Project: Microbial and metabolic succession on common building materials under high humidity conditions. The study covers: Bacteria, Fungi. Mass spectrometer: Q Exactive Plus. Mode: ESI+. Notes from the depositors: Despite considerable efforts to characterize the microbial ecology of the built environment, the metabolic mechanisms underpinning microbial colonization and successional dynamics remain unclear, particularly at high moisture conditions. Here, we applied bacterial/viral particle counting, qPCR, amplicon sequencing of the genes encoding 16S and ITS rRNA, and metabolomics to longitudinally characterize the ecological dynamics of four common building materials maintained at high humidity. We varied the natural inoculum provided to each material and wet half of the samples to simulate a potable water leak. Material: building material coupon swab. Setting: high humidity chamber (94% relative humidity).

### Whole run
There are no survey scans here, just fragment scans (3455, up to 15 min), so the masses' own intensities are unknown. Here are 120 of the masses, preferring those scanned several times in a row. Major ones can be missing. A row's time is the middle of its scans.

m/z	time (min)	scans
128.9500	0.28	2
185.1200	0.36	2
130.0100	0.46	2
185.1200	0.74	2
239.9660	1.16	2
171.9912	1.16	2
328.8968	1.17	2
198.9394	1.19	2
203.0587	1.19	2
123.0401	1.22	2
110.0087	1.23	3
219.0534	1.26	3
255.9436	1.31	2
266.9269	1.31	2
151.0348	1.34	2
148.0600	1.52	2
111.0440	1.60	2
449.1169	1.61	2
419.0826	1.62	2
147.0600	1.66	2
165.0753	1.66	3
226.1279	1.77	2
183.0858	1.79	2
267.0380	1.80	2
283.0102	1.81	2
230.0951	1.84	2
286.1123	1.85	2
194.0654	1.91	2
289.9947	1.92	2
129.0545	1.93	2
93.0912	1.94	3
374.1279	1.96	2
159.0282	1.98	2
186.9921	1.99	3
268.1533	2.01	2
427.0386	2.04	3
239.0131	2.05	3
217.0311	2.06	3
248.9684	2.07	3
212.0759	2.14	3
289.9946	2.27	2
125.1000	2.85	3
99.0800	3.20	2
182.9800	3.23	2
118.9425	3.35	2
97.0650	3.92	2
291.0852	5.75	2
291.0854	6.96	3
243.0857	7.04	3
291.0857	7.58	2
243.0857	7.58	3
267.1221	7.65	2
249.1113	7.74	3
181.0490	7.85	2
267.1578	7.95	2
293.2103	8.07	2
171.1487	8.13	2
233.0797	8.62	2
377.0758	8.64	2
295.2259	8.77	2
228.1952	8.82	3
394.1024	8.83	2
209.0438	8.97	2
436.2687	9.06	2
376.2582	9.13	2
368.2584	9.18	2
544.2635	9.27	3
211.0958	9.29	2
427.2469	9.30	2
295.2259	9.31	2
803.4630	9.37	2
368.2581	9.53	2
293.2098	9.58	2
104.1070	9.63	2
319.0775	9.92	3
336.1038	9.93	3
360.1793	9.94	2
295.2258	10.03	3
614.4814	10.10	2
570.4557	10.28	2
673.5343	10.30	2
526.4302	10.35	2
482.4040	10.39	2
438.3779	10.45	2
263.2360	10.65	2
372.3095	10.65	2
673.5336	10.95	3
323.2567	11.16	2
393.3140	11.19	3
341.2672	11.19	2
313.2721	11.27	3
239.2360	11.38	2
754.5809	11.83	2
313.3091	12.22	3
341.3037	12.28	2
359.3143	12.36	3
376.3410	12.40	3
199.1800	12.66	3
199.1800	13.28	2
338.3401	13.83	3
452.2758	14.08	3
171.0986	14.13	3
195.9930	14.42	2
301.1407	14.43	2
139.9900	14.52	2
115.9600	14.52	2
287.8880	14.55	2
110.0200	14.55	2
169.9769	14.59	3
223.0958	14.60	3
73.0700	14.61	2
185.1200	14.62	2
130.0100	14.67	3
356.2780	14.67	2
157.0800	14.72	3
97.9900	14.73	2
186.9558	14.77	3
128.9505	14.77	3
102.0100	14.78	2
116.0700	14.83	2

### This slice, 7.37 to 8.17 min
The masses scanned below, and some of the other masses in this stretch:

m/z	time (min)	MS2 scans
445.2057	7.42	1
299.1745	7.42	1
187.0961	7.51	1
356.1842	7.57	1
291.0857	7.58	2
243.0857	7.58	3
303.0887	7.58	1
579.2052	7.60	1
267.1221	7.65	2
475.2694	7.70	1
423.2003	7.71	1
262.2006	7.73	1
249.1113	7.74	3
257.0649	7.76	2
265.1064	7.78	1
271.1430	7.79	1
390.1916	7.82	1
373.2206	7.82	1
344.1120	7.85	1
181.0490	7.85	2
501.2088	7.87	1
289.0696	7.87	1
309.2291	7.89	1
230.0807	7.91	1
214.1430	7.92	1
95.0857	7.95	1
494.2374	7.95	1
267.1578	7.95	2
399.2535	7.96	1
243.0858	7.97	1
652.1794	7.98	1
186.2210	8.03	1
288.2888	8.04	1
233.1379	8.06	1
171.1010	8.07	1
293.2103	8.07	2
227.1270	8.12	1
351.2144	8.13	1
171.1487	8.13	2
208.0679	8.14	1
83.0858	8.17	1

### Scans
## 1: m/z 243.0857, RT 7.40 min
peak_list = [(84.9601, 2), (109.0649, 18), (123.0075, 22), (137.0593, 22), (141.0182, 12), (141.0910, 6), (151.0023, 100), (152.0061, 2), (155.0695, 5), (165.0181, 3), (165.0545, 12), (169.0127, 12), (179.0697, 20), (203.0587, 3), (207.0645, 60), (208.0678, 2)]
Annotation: Ion C11H15O6+, likely [M+H]+ of C11H14O6; structure open.
Fragment ions: 207.0645 C11H11O4+ (2 H2O lost); 179.0697 C10H11O3+ (CH2O2 + H2O lost); 169.0127 C7H5O5+ (C4H10O lost); 165.0545 C9H9O3+ (C2H6O3 lost); 155.0695 C8H11O3+ (C3H4O3 lost); 141.0910 C8H13O2+; 141.0182 C6H5O4+; 137.0593 C8H9O2+; 109.0649 C7H9O+
Ranked candidates for C11H14O6 [M+H]+: 0.09 CC1(C)CC(=O)C2=C(O1)C(=O)C(O)C(O)C2O (in silico); 0.05 CC(O)CCCC1=C(O)C(=CC(=O)O)OC1=O; 0.04 O=C(O)C=C1OC(=O)C(CCCCCO)=C1O; 0.82 other

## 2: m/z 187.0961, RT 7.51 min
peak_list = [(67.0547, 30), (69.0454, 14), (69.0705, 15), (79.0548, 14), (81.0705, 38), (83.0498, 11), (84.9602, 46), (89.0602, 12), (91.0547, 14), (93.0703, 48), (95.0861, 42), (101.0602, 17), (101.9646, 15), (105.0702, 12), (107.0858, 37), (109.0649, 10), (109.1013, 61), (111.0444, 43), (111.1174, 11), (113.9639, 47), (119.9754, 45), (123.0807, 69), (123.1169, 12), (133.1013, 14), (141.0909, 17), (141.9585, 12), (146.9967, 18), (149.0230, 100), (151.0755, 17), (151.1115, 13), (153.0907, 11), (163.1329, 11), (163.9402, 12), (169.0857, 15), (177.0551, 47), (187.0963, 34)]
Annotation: Ion formula probably C9H15O4+.
Fragment ions: 187.0963 precursor; 169.0857 C9H13O3+ (H2O lost); 151.0755 C9H11O2+ (2 H2O lost); 141.0909 C8H13O2+ (CH2O2 lost); 123.0807 C8H11O+ (CH2O2 + H2O lost); 111.0444 C6H7O2+ (C3H8O2 lost); 109.1013 C8H13+ (CH2O4 lost); 109.0649 C7H9O+ (C2H6O3 lost); 107.0858 C8H11+ (CH4O4 lost); 105.0702 C8H9+; 101.0602 C5H9O2+ (C4H6O2 lost); 95.0861 C7H11+ (C2H4O4 lost); 93.0703 C7H9+ (C2H6O4 lost); 91.0547 C7H7+; 89.0602 C4H9O2+ (C5H6O2 lost); 83.0498 C5H7O+; 81.0705 C6H9+; 79.0548 C6H7+; 69.0705 C5H9+; 67.0547 C5H7+

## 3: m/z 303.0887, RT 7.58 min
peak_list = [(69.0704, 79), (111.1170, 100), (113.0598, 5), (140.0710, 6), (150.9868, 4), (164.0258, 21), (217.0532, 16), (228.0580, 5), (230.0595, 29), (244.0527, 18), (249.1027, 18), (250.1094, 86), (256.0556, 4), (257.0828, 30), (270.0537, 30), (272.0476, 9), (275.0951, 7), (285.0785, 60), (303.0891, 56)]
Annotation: Ion C16H16ClN2O2+, likely [M+H]+ of C16H15ClN2O2; structure open.
Fragment ions: 303.0891 precursor; 285.0785 C16H14ClN2O+ (H2O lost); 275.0951 C15H16ClN2O+ (CO lost); 272.0476 C15H11ClNO2+ (CH5N lost); 257.0828 C15H14ClN2+ (CH2O2 lost); 250.1094 C16H14N2O+•; 249.1027 C16H13N2O+; 244.0527 C14H11ClNO+ (C2H5NO lost); 230.0595 C13H11ClN2+•; 228.0580 C14H11ClN+ (C2H5NO2 lost); 217.0532 C12H10ClN2+ (C4H6O2 lost); 164.0258 C9H7ClN+; 140.0710 C7H10NO2+; 113.0598 C6H9O2+; 69.0704 C5H9+
Ranked candidates for C16H15ClN2O2 [M+H]+: 0.49 8-Chlororugulovasine A, CNC1Cc2c[nH]c3c(Cl)ccc(c23)C12C=C(C)C(=O)O2; 0.51 other

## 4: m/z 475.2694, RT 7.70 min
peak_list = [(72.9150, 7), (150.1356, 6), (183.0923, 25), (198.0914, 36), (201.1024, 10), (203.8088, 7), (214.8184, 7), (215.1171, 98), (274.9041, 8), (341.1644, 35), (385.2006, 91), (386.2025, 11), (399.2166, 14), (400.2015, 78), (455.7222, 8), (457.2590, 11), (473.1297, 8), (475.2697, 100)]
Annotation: Ion C28H35N4O3+, likely [M+H]+ of C28H34N4O3; structure open.
Fragment ions: 475.2697 precursor; 457.2590 C28H33N4O2+ (H2O lost); 400.2015 C25H26N3O2+ (C3H9NO lost); 399.2166 C25H27N4O+ (C3H8O2 lost); 385.2006 C24H25N4O+ (C4H10O2 lost); 341.1644 C23H21N2O+; 215.1171 C13H15N2O+; 201.1024 C12H13N2O+; 198.0914 C13H12NO+; 183.0923 C12H11N2+

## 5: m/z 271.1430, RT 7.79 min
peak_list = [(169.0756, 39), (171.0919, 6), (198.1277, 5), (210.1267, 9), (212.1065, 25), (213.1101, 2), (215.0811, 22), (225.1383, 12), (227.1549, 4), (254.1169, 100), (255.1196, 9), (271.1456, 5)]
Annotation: Ion C16H19N2O2+, likely [M+H]+ of C16H18N2O2; structure open.
Fragment ions: 271.1456 precursor; 254.1169 C16H16NO2+ (NH3 lost); 225.1383 C15H17N2+ (CH2O2 lost); 215.0811 C12H11N2O2+ (C4H8 lost); 212.1065 C14H14NO+ (C2H5NO lost); 210.1267 C15H16N+ (CH3NO2 lost); 198.1277 C14H16N+ (C2H3NO2 lost); 171.0919 C11H11N2+; 169.0756 C11H9N2+
Ranked candidates for C16H18N2O2 [M+H]+: 0.24 clavicipitic acid, CC(C)=CC1NC(C(=O)O)Cc2c[nH]c3cccc1c23; 0.05 CC1=CCc2cccc3[nH]cc(c23)CC(C(=O)O)NC1; 0.05 CC(C)=CCc1cccc2c(CC(=N)C(=O)O)c[nH]c12 (in silico); 0.04 C=C(C)C=Cc1cccc2[nH]cc(CC(N)C(=O)O)c12; 0.62 other

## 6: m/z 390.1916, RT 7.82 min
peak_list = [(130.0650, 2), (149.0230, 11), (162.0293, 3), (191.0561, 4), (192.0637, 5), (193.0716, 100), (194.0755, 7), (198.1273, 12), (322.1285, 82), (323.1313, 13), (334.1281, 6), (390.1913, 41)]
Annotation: [M+H]+, C22H23N5O2, C=CC(C)(C)C12CC3C(O)=NC(=Cc4cnc[nH]4)C(=O)N3C1Nc1ccccc12, Roquefortine C [level 2]. Compound class: Organoheterocyclic compounds / Indoles and derivatives.
Fragment ions: 390.1913 precursor; 334.1281 C18H16N5O2+ (C4H8 lost); 322.1285 C17H16N5O2+ (piece *C12CC3C(O)=NC(=Cc4cnc[nH]4)C(=O)N3C1Nc1ccccc12); 198.1273 C14H16N+; 193.0716 C8H9N4O2+; 191.0561 C8H7N4O2+; 162.0293 C7H4N3O2+; 130.0650 C9H8N+

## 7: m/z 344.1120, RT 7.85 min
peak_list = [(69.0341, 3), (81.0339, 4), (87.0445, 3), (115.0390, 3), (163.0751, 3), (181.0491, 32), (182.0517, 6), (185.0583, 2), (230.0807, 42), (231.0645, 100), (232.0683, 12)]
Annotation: Ion C18H18NO6+, likely [M+H]+ of C18H17NO6; structure open. Likely class: Pyrans.
Fragment ions: 231.0645 C13H11O4+; 230.0807 C13H12NO3+; 181.0491 C9H9O4+; 81.0339 C5H5O+
Ranked candidates for C18H17NO6 [M+H]+: 0.52 Pestalamide A, CC(CC(=O)NC(=O)c1coc(Cc2ccccc2)cc1=O)C(=O)O; 0.03 CC(CC(=O)O)C(=O)NC(=O)c1coc(Cc2ccccc2)cc1=O (in silico); 0.45 other

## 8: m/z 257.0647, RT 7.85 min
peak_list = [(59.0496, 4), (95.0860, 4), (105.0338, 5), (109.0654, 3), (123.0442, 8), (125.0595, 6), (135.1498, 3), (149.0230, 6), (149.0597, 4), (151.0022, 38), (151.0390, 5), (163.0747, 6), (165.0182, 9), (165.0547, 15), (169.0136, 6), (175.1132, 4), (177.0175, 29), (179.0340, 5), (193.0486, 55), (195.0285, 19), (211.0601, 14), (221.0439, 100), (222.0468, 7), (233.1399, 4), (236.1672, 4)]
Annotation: Ion C11H13O7+, likely [M+H]+ of C11H12O7; structure open.
Fragment ions: 221.0439 C11H9O5+ (2 H2O lost); 211.0601 C10H11O5+ (CH2O2 lost); 195.0285 C9H7O5+ (C2H6O2 lost); 193.0486 C10H9O4+ (CH2O2 + H2O lost); 179.0340 C9H7O4+ (C2H6O3 lost); 177.0175 C9H5O4+; 169.0136 C7H5O5+ (C4H8O2 lost); 165.0547 C9H9O3+ (C2H4O4 lost); 165.0182 C8H5O4+ (C3H8O3 lost); 151.0390 C8H7O3+; 149.0597 C9H9O2+; 149.0230 C8H5O3+; 125.0595 C7H9O2+; 123.0442 C7H7O2+; 105.0338 C7H5O+; 59.0496 C3H7O+

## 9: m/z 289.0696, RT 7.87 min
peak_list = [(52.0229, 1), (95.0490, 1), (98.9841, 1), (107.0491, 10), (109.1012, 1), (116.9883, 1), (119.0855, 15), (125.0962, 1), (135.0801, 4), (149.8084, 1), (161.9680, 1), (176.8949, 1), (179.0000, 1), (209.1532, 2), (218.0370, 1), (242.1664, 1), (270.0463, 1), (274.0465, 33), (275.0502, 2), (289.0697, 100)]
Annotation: Ion C15H13O6+, likely [M+H]+ of C15H12O6; structure open.
Fragment ions: 289.0697 precursor; 274.0465 C14H10O6+•; 107.0491 C7H7O+; 95.0490 C6H7O+

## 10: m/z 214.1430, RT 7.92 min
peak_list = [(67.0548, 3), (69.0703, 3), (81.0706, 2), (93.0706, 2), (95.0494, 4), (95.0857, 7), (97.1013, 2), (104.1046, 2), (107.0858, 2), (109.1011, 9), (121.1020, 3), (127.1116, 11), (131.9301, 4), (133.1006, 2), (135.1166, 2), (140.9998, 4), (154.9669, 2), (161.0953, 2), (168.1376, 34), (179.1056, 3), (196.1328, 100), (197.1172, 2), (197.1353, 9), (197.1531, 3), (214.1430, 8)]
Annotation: The ion is C11H20NO3+.
Fragment ions: 214.1430 precursor; 196.1328 C11H18NO2+ (H2O lost); 168.1376 C10H18NO+ (CH2O2 lost); 127.1116 C8H15O+ (C3H5NO2 lost); 109.1011 C8H13+; 95.0857 C7H11+

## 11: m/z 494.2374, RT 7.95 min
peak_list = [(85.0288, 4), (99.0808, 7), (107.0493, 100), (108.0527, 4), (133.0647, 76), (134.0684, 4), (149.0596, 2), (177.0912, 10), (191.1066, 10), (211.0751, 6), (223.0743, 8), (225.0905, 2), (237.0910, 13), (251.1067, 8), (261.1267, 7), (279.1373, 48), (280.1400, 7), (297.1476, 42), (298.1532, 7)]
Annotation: Ion C25H36NO9+, likely [M+NH4]+ of C25H32O9; structure open.
Fragment ions: 297.1476 C19H21O3+; 261.1267 C19H17O+; 251.1067 C17H15O2+; 237.0910 C16H13O2+; 223.0743 C15H11O2+; 211.0751 C14H11O2+; 191.1066 C12H15O2+; 177.0912 C11H13O2+; 133.0647 C9H9O+; 107.0493 C7H7O+; 99.0808 C6H11O+

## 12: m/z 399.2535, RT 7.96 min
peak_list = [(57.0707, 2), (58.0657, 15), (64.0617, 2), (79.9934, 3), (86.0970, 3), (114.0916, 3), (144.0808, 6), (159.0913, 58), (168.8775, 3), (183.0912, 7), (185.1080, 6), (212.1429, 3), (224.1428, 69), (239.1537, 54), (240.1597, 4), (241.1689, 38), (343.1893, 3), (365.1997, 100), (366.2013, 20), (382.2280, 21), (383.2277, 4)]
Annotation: Ion C26H31N4+, likely [M+H]+ of C26H30N4; structure open.
Fragment ions: 382.2280 C26H28N3+ (NH3 lost); 241.1689 C16H21N2+; 239.1537 C16H19N2+; 224.1428 C16H18N+; 185.1080 C12H13N2+; 183.0912 C12H11N2+; 159.0913 C10H11N2+; 144.0808 C10H10N+; 58.0657 C3H8N+
Ranked candidates for C26H30N4 [M+H]+: 0.41 Communesin K, CC(C)=CC1c2cccc3c2C24CCN1C1NCCC12c1ccccc1NC4N3C; 0.11 c1ccc2c3c([nH]c2c1)C(CCCCC1NCCc2c1[nH]c1ccccc21)NCC3; 0.03 CC1(C)CC23c4ccccc4NC2N2C(c4[nH]c5ccccc5c4CC2(C)C)C3N1; 0.45 other

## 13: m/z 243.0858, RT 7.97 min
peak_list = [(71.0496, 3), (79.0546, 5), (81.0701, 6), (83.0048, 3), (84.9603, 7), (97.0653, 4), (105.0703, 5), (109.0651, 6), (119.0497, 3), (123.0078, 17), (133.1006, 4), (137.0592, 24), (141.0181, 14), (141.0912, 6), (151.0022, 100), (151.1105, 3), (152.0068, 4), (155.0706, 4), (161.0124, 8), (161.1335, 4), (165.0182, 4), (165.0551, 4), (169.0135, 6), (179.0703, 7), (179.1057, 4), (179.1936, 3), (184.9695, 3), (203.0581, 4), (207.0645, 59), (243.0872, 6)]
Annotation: Ion C11H15O6+, likely [M+H]+ of C11H14O6; structure open.
Fragment ions: 243.0872 precursor; 207.0645 C11H11O4+ (2 H2O lost); 179.0703 C10H11O3+ (CH2O2 + H2O lost); 169.0135 C7H5O5+ (C4H10O lost); 141.0912 C8H13O2+; 141.0181 C6H5O4+; 137.0592 C8H9O2+; 109.0651 C7H9O+; 105.0703 C8H9+; 81.0701 C6H9+; 79.0546 C6H7+
Ranked candidates for C11H14O6 [M+H]+: 0.09 CC1(C)CC(=O)C2=C(O1)C(=O)C(O)C(O)C2O (in silico); 0.05 CC(O)CCCC1=C(O)C(=CC(=O)O)OC1=O; 0.04 O=C(O)C=C1OC(=O)C(CCCCCO)=C1O; 0.82 other

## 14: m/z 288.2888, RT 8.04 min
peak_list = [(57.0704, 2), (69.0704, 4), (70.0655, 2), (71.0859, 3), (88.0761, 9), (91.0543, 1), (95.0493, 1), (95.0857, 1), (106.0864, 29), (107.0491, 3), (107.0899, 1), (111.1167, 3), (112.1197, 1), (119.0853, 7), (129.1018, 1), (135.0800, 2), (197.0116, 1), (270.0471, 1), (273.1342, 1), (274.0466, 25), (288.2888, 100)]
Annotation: The ion is C17H38NO2+.
Fragment ions: 288.2888 precursor; 111.1167 C8H15+; 106.0864 C4H12NO2+; 88.0761 C4H10NO+; 71.0859 C5H11+; 70.0655 C4H8N+; 69.0704 C5H9+; 57.0704 C4H9+

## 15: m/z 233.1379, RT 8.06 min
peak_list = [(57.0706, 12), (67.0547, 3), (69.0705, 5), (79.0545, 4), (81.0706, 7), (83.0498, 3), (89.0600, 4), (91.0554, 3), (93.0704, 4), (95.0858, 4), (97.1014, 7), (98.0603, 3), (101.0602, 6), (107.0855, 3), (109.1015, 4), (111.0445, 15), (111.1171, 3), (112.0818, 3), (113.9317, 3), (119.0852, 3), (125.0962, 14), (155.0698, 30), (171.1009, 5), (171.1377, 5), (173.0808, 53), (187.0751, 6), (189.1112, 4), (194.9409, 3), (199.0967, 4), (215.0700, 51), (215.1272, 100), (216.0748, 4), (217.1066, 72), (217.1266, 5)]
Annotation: Ion C11H21O5+, likely [M+H]+ of C11H20O5; structure open.
Fragment ions: 217.1066 C10H17O5+ (CH4 lost); 215.1272 C11H19O4+ (H2O lost); 199.0967 C10H15O4+; 173.0808 C8H13O4+ (C3H8O lost); 171.1377 C10H19O2+ (CH2O3 lost); 171.1009 C9H15O3+ (C2H6O2 lost); 155.0698 C8H11O3+; 125.0962 C8H13O+; 111.0445 C6H7O2+; 109.1015 C8H13+; 101.0602 C5H9O2+; 97.1014 C7H13+; 81.0706 C6H9+; 69.0705 C5H9+; 57.0706 C4H9+

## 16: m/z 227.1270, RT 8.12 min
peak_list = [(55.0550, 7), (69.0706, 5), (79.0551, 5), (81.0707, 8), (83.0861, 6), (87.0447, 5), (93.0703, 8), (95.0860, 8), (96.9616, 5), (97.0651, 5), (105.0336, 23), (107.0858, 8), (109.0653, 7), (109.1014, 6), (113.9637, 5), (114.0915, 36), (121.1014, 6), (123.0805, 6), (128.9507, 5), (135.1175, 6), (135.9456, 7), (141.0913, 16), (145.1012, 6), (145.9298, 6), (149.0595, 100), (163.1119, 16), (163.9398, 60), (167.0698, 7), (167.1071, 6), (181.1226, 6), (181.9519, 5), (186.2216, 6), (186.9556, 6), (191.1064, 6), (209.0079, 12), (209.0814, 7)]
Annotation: The ion is C12H19O4+.
Fragment ions: 191.1064 C12H15O2+ (2 H2O lost); 181.1226 C11H17O2+ (CH2O2 lost); 167.1071 C10H15O2+ (C2H4O2 lost); 167.0698 C9H11O3+ (C3H8O lost); 163.1119 C11H15O+ (CH2O2 + H2O lost); 149.0595 C9H9O2+; 145.1012 C11H13+; 141.0913 C8H13O2+ (C4H6O2 lost); 135.1175 C10H15+ (C2H4O4 lost); 123.0805 C8H11O+; 121.1014 C9H13+; 109.1014 C8H13+; 109.0653 C7H9O+; 107.0858 C8H11+; 105.0336 C7H5O+; 97.0651 C6H9O+; 95.0860 C7H11+; 93.0703 C7H9+; 87.0447 C4H7O2+; 83.0861 C6H11+; 81.0707 C6H9+; 79.0551 C6H7+; 69.0706 C5H9+; 55.0550 C4H7+

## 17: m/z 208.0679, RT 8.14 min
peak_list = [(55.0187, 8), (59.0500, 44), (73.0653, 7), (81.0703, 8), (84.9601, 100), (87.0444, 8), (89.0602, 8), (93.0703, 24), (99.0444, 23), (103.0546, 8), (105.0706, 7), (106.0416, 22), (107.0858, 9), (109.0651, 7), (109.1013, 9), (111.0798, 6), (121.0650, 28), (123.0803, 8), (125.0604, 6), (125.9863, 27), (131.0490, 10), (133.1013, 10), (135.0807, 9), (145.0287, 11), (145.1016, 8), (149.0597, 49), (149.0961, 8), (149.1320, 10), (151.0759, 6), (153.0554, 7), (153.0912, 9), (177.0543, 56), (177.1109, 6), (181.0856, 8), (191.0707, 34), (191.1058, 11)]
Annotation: Small ions: 135.0807 C9H11O+, 99.0444 C5H7O2+, 89.0602 C4H9O2+, 87.0444 C4H7O2+, 73.0653 C4H9O+. No confident formula. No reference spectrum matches.

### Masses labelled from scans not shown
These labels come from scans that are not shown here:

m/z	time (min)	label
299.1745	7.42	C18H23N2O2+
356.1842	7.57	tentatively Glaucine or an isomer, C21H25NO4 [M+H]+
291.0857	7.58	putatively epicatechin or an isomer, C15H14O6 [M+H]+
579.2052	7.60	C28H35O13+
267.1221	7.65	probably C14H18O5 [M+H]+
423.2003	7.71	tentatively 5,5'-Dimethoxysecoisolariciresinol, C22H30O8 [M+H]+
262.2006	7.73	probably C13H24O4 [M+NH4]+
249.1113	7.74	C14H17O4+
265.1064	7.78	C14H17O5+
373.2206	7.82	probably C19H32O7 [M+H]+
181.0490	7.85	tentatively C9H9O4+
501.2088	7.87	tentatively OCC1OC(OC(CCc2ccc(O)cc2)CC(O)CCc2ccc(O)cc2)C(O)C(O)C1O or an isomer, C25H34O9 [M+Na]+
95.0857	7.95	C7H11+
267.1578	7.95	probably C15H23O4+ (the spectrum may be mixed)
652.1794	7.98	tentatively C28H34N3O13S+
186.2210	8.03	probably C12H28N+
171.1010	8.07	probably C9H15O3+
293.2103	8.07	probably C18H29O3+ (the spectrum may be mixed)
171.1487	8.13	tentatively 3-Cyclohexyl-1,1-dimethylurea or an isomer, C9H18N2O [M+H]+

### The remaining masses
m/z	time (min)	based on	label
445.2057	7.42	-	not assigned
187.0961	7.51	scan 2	tentatively C9H15O4+
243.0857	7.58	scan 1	probably C11H14O6 [M+H]+
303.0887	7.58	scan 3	probably C16H15ClN2O2 [M+H]+
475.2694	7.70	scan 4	probably C28H34N4O3 [M+H]+
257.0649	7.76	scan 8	probably C11H12O7 [M+H]+
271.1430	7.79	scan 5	probably C16H18N2O2 [M+H]+
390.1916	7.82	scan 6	putatively Roquefortine C, C22H23N5O2 [M+H]+
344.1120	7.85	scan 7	probably C18H17NO6 [M+H]+
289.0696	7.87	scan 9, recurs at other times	probably C15H12O6 [M+H]+ (perhaps background, or a peak's tail)
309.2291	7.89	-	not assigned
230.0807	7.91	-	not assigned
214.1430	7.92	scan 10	C11H20NO3+
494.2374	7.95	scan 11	probably C25H32O9 [M+NH4]+
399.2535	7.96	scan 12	probably C26H30N4 [M+H]+
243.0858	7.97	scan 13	probably C11H14O6 [M+H]+
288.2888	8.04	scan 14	C17H38NO2+
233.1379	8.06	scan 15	probably C11H20O5 [M+H]+
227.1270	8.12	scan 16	C12H19O4+
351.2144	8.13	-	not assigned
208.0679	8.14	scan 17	not assigned
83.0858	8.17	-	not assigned